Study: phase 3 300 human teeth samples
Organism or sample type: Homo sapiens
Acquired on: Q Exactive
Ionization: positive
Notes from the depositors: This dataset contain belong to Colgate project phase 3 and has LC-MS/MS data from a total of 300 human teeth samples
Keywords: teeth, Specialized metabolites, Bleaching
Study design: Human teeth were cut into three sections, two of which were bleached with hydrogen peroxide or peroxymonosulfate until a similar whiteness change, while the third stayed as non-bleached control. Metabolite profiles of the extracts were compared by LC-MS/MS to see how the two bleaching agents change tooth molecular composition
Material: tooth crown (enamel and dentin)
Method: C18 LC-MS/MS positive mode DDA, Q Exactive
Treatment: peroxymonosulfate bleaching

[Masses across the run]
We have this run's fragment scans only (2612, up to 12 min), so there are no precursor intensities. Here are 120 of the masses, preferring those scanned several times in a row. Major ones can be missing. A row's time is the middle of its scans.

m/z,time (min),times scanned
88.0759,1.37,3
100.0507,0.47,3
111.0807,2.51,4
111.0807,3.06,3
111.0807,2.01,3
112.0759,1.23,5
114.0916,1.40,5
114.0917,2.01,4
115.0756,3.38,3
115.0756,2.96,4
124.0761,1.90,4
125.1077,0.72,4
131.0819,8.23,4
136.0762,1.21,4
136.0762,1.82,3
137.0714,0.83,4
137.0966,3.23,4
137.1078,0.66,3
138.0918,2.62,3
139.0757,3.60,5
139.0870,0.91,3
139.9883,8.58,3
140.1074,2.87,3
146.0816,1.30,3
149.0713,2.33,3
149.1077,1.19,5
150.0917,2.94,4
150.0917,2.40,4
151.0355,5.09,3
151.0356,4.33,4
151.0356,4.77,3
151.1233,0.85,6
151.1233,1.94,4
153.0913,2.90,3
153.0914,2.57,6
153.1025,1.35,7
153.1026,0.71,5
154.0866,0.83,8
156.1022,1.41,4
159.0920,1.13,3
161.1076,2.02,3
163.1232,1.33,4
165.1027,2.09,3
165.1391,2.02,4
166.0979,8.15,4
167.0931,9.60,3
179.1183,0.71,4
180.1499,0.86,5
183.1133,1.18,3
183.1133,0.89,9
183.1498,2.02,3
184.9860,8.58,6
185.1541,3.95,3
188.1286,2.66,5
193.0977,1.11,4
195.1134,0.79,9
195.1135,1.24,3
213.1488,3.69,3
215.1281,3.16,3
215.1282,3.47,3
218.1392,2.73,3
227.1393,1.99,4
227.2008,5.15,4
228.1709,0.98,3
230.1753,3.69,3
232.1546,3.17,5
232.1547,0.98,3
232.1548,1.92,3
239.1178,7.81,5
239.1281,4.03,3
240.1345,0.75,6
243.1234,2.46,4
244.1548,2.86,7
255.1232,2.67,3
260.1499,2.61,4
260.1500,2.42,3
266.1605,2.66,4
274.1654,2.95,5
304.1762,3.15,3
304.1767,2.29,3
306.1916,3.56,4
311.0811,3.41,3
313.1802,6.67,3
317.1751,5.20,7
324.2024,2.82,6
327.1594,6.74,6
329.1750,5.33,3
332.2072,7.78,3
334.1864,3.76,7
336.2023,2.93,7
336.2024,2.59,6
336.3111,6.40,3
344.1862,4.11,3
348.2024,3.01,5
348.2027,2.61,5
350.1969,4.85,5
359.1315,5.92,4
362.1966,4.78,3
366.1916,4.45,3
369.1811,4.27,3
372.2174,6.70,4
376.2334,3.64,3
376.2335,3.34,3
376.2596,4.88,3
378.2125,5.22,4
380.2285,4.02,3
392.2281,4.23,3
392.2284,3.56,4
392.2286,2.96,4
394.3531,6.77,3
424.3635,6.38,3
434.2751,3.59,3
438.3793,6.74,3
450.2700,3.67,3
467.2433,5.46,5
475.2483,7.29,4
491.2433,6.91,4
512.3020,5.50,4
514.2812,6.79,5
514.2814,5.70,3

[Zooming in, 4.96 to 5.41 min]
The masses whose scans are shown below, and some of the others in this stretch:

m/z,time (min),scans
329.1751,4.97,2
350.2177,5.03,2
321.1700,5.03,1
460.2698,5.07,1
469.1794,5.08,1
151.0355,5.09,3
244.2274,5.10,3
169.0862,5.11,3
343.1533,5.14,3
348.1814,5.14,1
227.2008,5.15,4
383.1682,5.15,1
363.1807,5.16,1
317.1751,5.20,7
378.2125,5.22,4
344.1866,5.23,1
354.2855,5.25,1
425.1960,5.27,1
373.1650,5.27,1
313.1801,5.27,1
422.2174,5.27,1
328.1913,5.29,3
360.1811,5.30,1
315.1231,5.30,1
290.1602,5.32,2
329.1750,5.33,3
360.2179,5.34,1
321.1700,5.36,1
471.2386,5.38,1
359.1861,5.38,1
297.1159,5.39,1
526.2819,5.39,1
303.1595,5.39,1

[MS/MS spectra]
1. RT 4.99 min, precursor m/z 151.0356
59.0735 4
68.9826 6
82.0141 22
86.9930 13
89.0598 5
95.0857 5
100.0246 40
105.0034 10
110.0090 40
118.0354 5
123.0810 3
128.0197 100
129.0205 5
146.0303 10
Probably not a sample metabolite as such: magnesium adduct ion, MgC5H7N2O2+.

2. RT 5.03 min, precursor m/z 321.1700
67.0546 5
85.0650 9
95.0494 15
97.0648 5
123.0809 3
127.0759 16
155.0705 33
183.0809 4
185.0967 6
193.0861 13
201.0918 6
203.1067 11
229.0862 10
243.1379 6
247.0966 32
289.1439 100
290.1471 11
C18H25O5+; most likely C18H24O5 as [M+H]+. No structure assigned.
Peaks: 67.0546 C5H7+; 85.0650 C5H9O+; 95.0494 C6H7O+; 97.0648 C6H9O+; 127.0759 C7H11O2+; 155.0705 C8H11O3+; 185.0967 C13H13O+; 193.0861 C11H13O3+; 201.0918 C13H13O2+; 203.1067 C13H15O2+; 243.1379 C16H19O2+; 247.0966 C14H15O4+; 289.1439 C17H21O4+

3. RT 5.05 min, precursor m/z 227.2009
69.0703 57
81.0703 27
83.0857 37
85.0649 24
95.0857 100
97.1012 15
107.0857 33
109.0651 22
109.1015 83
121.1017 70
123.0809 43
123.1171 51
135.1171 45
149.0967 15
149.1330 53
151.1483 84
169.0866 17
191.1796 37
C14H27O2+; most likely C14H26O2 as [M+H]+. No structure assigned.
Peaks: 69.0703 C5H9+; 81.0703 C6H9+; 83.0857 C6H11+; 85.0649 C5H9O+; 95.0857 C7H11+; 97.1012 C7H13+; 107.0857 C8H11+; 109.0651 C7H9O+; 109.1015 C8H13+; 121.1017 C9H13+; 123.1171 C9H15+; 149.1330 C11H17+; 151.1483 C11H19+; 191.1796 C14H23+

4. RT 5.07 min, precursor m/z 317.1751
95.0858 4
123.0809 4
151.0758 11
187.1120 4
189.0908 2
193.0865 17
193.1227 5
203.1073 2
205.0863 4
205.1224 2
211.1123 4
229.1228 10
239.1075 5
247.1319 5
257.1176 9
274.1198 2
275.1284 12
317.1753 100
The ion is C19H25O4+.
Peaks: 95.0858 C7H11+; 151.0758 C9H11O2+; 187.1120 C13H15O+; 189.0908 C12H13O2+; 193.0865 C11H13O3+; 193.1227 C12H17O2+; 203.1073 C13H15O2+; 205.0863 C12H13O3+; 205.1224 C13H17O2+; 211.1123 C15H15O+; 229.1228 C15H17O2+; 239.1075 C16H15O2+; 257.1176 C16H17O3+; 274.1198 C16H18O4+•; 275.1284 C16H19O4+; 317.1753 precursor

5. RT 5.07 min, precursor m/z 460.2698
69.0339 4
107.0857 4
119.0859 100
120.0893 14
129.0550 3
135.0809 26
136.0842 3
By mass alone: 135.0809 C9H11O+, 119.0859 C9H11+. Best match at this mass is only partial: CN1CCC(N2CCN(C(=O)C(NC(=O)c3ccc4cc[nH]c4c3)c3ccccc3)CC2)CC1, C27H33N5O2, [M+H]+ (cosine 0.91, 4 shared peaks).

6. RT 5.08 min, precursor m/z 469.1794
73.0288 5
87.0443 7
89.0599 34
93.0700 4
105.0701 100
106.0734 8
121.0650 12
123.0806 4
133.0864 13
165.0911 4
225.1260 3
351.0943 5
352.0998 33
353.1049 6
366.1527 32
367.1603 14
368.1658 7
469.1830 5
By mass alone: 133.0864 C6H13O3+, 121.0650 C8H9O+, 105.0701 C8H9+, 89.0599 C4H9O2+, 87.0443 C4H7O2+, 73.0288 C3H5O2+. Often a marker: 89.0599 (polyethylene glycol unit); isomers are possible. Tentative formulas, best first: C25H29N2O5S+, score 0.49.

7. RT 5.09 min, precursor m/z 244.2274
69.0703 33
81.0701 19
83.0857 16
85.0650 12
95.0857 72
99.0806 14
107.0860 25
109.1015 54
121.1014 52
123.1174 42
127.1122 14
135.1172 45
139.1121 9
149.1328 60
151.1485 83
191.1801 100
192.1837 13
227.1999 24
Appears at about the same time as scan 3, and together they fit one molecule, C14H26O2, as [M+H]+ there and [M+NH4]+ here. So this ion is probably C14H30NO2+.
Peaks: 69.0703 C5H9+; 81.0701 C6H9+; 83.0857 C6H11+; 85.0650 C5H9O+; 95.0857 C7H11+; 99.0806 C6H11O+; 107.0860 C8H11+; 109.1015 C8H13+; 121.1014 C9H13+; 123.1174 C9H15+; 127.1122 C8H15O+; 149.1328 C11H17+; 151.1485 C11H19+; 191.1801 C14H23+

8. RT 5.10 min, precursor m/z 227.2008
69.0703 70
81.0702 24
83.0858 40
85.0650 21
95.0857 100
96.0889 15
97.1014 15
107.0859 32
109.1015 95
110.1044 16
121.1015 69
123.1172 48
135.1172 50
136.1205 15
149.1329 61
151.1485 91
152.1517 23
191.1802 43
The ion is C14H27O2+.
Peaks: 69.0703 C5H9+; 81.0702 C6H9+; 83.0858 C6H11+; 85.0650 C5H9O+; 95.0857 C7H11+; 97.1014 C7H13+; 107.0859 C8H11+; 109.1015 C8H13+; 121.1015 C9H13+; 123.1172 C9H15+; 149.1329 C11H17+; 151.1485 C11H19+; 191.1802 C14H23+

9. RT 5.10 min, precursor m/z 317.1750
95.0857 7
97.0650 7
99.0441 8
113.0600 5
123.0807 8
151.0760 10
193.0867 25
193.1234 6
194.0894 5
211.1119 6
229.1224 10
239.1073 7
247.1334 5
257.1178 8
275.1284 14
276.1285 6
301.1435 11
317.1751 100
C19H25O4+; most likely C19H24O4 as [M+H]+. No structure assigned.
Peaks: 95.0857 C7H11+; 97.0650 C6H9O+; 99.0441 C5H7O2+; 113.0600 C6H9O2+; 151.0760 C9H11O2+; 193.0867 C11H13O3+; 193.1234 C12H17O2+; 211.1119 C15H15O+; 229.1224 C15H17O2+; 239.1073 C16H15O2+; 247.1334 C15H19O3+; 257.1178 C16H17O3+; 275.1284 C16H19O4+; 301.1435 C18H21O4+; 317.1751 precursor

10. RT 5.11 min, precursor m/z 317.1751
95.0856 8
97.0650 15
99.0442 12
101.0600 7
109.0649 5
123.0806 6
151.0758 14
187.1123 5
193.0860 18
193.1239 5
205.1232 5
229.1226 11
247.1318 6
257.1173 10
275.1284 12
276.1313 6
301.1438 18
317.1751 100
C19H25O4+; most likely C19H24O4 as [M+H]+. No structure assigned.
Peaks: 95.0856 C7H11+; 97.0650 C6H9O+; 99.0442 C5H7O2+; 101.0600 C5H9O2+; 109.0649 C7H9O+; 151.0758 C9H11O2+; 187.1123 C13H15O+; 193.0860 C11H13O3+; 205.1232 C13H17O2+; 229.1226 C15H17O2+; 257.1173 C16H17O3+; 275.1284 C16H19O4+; 301.1438 C18H21O4+; 317.1751 precursor

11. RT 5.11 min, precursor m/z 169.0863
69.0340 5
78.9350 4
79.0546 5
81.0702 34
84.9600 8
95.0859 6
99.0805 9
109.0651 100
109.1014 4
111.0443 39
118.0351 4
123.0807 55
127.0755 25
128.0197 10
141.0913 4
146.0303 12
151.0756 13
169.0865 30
The ion is C9H13O3+.
Peaks: 69.0340 C4H5O+; 79.0546 C6H7+; 81.0702 C6H9+; 95.0859 C7H11+; 99.0805 C6H11O+; 109.0651 C7H9O+; 111.0443 C6H7O2+; 127.0755 C7H11O2+; 151.0756 C9H11O2+; 169.0865 precursor

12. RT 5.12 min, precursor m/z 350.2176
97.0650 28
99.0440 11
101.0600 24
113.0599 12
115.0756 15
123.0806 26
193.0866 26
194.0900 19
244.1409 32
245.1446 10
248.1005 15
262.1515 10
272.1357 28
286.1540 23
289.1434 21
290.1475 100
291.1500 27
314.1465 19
Ion formula probably C16H32NO7+. This spectrum alone may not be enough to confirm it. Some main peaks are unassigned, so the spectrum may be mixed.

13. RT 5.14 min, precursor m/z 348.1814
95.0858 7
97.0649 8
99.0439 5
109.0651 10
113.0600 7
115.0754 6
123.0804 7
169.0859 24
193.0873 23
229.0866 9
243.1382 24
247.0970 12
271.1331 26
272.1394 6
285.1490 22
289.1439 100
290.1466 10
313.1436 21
C19H26NO5+; most likely C19H22O5 as [M+NH4]+. No structure assigned.
Peaks: 95.0858 C7H11+; 97.0649 C6H9O+; 99.0439 C5H7O2+; 109.0651 C7H9O+; 113.0600 C6H9O2+; 115.0754 C6H11O2+; 169.0859 C9H13O3+; 193.0873 C11H13O3+; 229.0866 C14H13O3+; 243.1382 C16H19O2+; 247.0970 C14H15O4+; 271.1331 C17H19O3+; 285.1490 C18H21O3+; 289.1439 C17H21O4+; 313.1436 C19H21O4+

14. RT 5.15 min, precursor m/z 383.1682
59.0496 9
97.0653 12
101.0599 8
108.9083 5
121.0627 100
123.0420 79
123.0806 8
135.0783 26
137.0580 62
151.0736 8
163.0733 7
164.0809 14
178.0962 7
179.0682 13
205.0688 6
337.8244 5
C17H28NaO8+; most likely C17H28O8 as [M+Na]+. No structure assigned.
Peaks: 59.0496 C3H7O+; 97.0653 C6H9O+; 101.0599 C5H9O2+; 121.0627 C6H10NaO+; 123.0420 C5H8NaO2+; 135.0783 C7H12NaO+; 137.0580 C6H10NaO2+; 151.0736 C7H12NaO2+; 163.0733 C8H12NaO2+; 179.0682 C8H12NaO3+; 205.0688 C6H14NaO6+

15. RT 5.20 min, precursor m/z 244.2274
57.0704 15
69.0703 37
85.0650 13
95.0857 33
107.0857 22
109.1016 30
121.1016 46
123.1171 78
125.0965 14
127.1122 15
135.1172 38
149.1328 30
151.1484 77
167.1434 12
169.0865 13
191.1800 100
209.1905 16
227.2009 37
Comes out with scan 3, and together they fit one molecule, C14H26O2, as [M+H]+ there and [M+NH4]+ here. That would make the ion C14H30NO2+.
Peaks: 57.0704 C4H9+; 69.0703 C5H9+; 85.0650 C5H9O+; 95.0857 C7H11+; 107.0857 C8H11+; 109.1016 C8H13+; 121.1016 C9H13+; 123.1171 C9H15+; 125.0965 C8H13O+; 127.1122 C8H15O+; 149.1328 C11H17+; 151.1484 C11H19+; 167.1434 C11H19O+; 191.1800 C14H23+; 209.1905 C14H25O+; 227.2009 C14H27O2+

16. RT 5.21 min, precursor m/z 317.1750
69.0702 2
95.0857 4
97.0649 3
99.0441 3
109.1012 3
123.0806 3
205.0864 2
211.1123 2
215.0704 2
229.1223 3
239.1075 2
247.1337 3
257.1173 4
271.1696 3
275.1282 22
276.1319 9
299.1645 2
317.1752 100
C19H25O4+; most likely C19H24O4 as [M+H]+. No structure assigned.
Peaks: 69.0702 C5H9+; 95.0857 C7H11+; 97.0649 C6H9O+; 99.0441 C5H7O2+; 109.1012 C8H13+; 205.0864 C12H13O3+; 211.1123 C15H15O+; 215.0704 C13H11O3+; 229.1223 C15H17O2+; 239.1075 C16H15O2+; 247.1337 C15H19O3+; 257.1173 C16H17O3+; 271.1696 C18H23O2+; 275.1282 C16H19O4+; 299.1645 C19H23O3+; 317.1752 precursor

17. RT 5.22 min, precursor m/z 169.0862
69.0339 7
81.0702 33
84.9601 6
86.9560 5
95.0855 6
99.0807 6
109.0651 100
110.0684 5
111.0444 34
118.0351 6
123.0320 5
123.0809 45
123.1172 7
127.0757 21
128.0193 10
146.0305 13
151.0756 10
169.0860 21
The ion is C9H13O3+.
Peaks: 69.0339 C4H5O+; 81.0702 C6H9+; 95.0855 C7H11+; 99.0807 C6H11O+; 109.0651 C7H9O+; 111.0444 C6H7O2+; 127.0757 C7H11O2+; 151.0756 C9H11O2+; 169.0860 precursor

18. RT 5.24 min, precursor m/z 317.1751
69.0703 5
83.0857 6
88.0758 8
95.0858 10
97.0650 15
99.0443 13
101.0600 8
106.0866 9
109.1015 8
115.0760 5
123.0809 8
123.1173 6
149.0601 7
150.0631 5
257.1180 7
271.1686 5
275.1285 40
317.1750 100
C19H25O4+; most likely C19H24O4 as [M+H]+. No structure assigned.
Peaks: 69.0703 C5H9+; 83.0857 C6H11+; 95.0858 C7H11+; 97.0650 C6H9O+; 99.0443 C5H7O2+; 101.0600 C5H9O2+; 109.1015 C8H13+; 115.0760 C6H11O2+; 123.1173 C9H15+; 149.0601 C9H9O2+; 257.1180 C16H17O3+; 275.1285 C16H19O4+; 317.1750 precursor

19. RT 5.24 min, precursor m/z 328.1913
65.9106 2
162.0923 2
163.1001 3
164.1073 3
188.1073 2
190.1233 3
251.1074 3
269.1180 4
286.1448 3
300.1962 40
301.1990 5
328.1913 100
The ion is C20H26NO3+.
Peaks: 162.0923 C10H12NO+; 164.1073 C10H14NO+; 188.1073 C12H14NO+; 190.1233 C12H16NO+; 251.1074 C17H15O2+; 269.1180 C17H17O3+; 286.1448 C17H20NO3+; 300.1962 C19H26NO2+; 328.1913 precursor

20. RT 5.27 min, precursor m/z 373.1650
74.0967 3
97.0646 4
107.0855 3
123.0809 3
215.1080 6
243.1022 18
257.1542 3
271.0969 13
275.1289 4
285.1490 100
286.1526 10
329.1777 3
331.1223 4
Ion formula probably C21H25O6+.
Peaks: 215.1080 C14H15O2+; 243.1022 C15H15O3+; 271.0969 C16H15O4+; 285.1490 C18H21O3+

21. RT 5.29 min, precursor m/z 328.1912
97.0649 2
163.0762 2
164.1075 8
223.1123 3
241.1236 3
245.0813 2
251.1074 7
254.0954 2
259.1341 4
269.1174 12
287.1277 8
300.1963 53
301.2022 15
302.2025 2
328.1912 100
The ion is C20H26NO3+.
Peaks: 163.0762 C10H11O2+; 164.1075 C10H14NO+; 223.1123 C16H15O+; 241.1236 C16H17O2+; 251.1074 C17H15O2+; 259.1341 C16H19O3+; 269.1174 C17H17O3+; 300.1963 C19H26NO2+; 328.1912 precursor

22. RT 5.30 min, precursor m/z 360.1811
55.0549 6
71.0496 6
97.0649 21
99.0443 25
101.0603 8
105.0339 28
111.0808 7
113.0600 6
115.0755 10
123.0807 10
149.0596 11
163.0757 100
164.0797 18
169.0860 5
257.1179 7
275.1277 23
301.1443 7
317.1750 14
The ion is C20H26NO5+.
Peaks: 55.0549 C4H7+; 71.0496 C4H7O+; 97.0649 C6H9O+; 99.0443 C5H7O2+; 101.0603 C5H9O2+; 105.0339 C7H5O+; 111.0808 C7H11O+; 113.0600 C6H9O2+; 115.0755 C6H11O2+; 149.0596 C9H9O2+; 163.0757 C10H11O2+; 169.0860 C9H13O3+; 257.1179 C16H17O3+; 275.1277 C16H19O4+; 301.1443 C18H21O4+; 317.1750 C19H25O4+

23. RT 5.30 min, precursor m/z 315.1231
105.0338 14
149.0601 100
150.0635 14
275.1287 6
The ion is C18H19O5+. May be an in-source fragment.
Peaks: 105.0338 C7H5O+; 149.0601 C9H9O2+

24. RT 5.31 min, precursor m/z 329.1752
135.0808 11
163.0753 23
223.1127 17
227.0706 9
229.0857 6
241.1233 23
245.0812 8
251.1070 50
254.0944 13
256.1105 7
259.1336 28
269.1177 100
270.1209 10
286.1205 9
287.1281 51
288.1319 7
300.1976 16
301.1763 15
The ion is C20H25O4+.
Peaks: 135.0808 C9H11O+; 163.0753 C10H11O2+; 223.1127 C16H15O+; 227.0706 C14H11O3+; 229.0857 C14H13O3+; 241.1233 C16H17O2+; 245.0812 C14H13O4+; 251.1070 C17H15O2+; 254.0944 C16H14O3+•; 259.1336 C16H19O3+; 269.1177 C17H17O3+; 287.1281 C17H19O4+

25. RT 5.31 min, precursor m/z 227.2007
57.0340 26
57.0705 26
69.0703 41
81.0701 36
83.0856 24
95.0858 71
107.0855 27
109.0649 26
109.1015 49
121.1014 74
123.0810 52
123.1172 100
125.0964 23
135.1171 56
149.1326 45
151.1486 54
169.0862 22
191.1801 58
C14H27O2+; most likely C14H26O2 as [M+H]+. No structure assigned.
Peaks: 57.0340 C3H5O+; 57.0705 C4H9+; 69.0703 C5H9+; 81.0701 C6H9+; 83.0856 C6H11+; 95.0858 C7H11+; 107.0855 C8H11+; 109.0649 C7H9O+; 109.1015 C8H13+; 121.1014 C9H13+; 123.1172 C9H15+; 125.0964 C8H13O+; 149.1326 C11H17+; 151.1486 C11H19+; 191.1801 C14H23+

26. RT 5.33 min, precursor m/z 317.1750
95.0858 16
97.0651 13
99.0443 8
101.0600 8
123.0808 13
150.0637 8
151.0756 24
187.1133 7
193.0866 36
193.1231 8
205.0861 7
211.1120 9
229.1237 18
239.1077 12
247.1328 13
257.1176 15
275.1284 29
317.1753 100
C19H25O4+; most likely C19H24O4 as [M+H]+. No structure assigned.
Peaks: 95.0858 C7H11+; 97.0651 C6H9O+; 99.0443 C5H7O2+; 101.0600 C5H9O2+; 151.0756 C9H11O2+; 193.0866 C11H13O3+; 193.1231 C12H17O2+; 205.0861 C12H13O3+; 211.1120 C15H15O+; 229.1237 C15H17O2+; 239.1077 C16H15O2+; 247.1328 C15H19O3+; 257.1176 C16H17O3+; 275.1284 C16H19O4+; 317.1753 precursor

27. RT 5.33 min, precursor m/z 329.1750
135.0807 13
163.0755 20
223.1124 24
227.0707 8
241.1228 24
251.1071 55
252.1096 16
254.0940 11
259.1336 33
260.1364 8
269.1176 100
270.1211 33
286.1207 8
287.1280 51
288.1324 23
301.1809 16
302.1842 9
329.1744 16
The ion is C20H25O4+.
Peaks: 135.0807 C9H11O+; 163.0755 C10H11O2+; 223.1124 C16H15O+; 227.0707 C14H11O3+; 241.1228 C16H17O2+; 251.1071 C17H15O2+; 254.0940 C16H14O3+•; 259.1336 C16H19O3+; 269.1176 C17H17O3+; 287.1280 C17H19O4+; 301.1809 C19H25O3+; 329.1744 precursor

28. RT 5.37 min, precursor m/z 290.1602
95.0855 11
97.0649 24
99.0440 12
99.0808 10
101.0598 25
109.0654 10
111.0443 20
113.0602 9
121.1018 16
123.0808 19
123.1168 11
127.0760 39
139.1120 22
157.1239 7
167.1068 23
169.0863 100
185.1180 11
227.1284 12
C13H24NO6+; most likely C13H20O6 as [M+NH4]+. No structure assigned.
Peaks: 95.0855 C7H11+; 97.0649 C6H9O+; 99.0440 C5H7O2+; 99.0808 C6H11O+; 101.0598 C5H9O2+; 109.0654 C7H9O+; 111.0443 C6H7O2+; 113.0602 C6H9O2+; 121.1018 C9H13+; 123.1168 C9H15+; 127.0760 C7H11O2+; 139.1120 C9H15O+; 167.1068 C10H15O2+; 169.0863 C9H13O3+; 185.1180 C10H17O3+; 227.1284 C12H19O4+

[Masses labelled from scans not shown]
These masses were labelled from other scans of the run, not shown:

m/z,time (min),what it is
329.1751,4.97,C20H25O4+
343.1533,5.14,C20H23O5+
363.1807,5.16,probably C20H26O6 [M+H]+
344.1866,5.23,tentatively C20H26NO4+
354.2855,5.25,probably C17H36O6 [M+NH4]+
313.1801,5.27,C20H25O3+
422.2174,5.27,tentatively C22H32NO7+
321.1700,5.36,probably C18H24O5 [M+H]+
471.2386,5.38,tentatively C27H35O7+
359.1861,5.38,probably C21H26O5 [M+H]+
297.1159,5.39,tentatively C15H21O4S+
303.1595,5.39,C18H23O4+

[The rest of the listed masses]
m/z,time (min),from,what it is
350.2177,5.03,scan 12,tentatively C16H32NO7+ (the spectrum may be mixed)
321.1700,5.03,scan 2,probably C18H24O5 [M+H]+
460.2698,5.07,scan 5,unknown
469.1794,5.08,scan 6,unknown
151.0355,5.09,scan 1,probably a magnesium adduct ion
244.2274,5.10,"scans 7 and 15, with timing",probably [M+NH4]+ of the molecule that gives 227.2008 (C14H26O2)
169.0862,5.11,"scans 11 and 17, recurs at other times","C9H13O3+ (perhaps background, or a peak's tail)"
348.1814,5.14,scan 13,probably C19H22O5 [M+NH4]+
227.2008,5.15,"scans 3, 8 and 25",probably C14H26O2 [M+H]+
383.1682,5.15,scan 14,probably C17H28O8 [M+Na]+
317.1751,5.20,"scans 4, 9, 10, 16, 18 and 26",probably C19H24O4 [M+H]+
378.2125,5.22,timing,probably [M+NH4]+ of the molecule that gives 383.1682 (C17H28O8)
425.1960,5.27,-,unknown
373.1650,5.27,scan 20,tentatively C21H25O6+
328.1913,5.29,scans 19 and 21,C20H26NO3+
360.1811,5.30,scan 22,C20H26NO5+
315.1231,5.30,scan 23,C18H19O5+
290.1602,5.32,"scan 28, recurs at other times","probably C13H20O6 [M+NH4]+ (perhaps background, or a peak's tail)"
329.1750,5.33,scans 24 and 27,C20H25O4+
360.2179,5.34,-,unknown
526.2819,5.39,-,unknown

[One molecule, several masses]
- At 5.15 min, 2 masses probably come from one molecule, C14H26O2: 227.2008 [M+H]+ and 244.2274 [M+NH4]+.
- At 5.15 min, 2 masses probably come from one molecule, C17H28O8: 383.1682 [M+Na]+ and 378.2125 [M+NH4]+.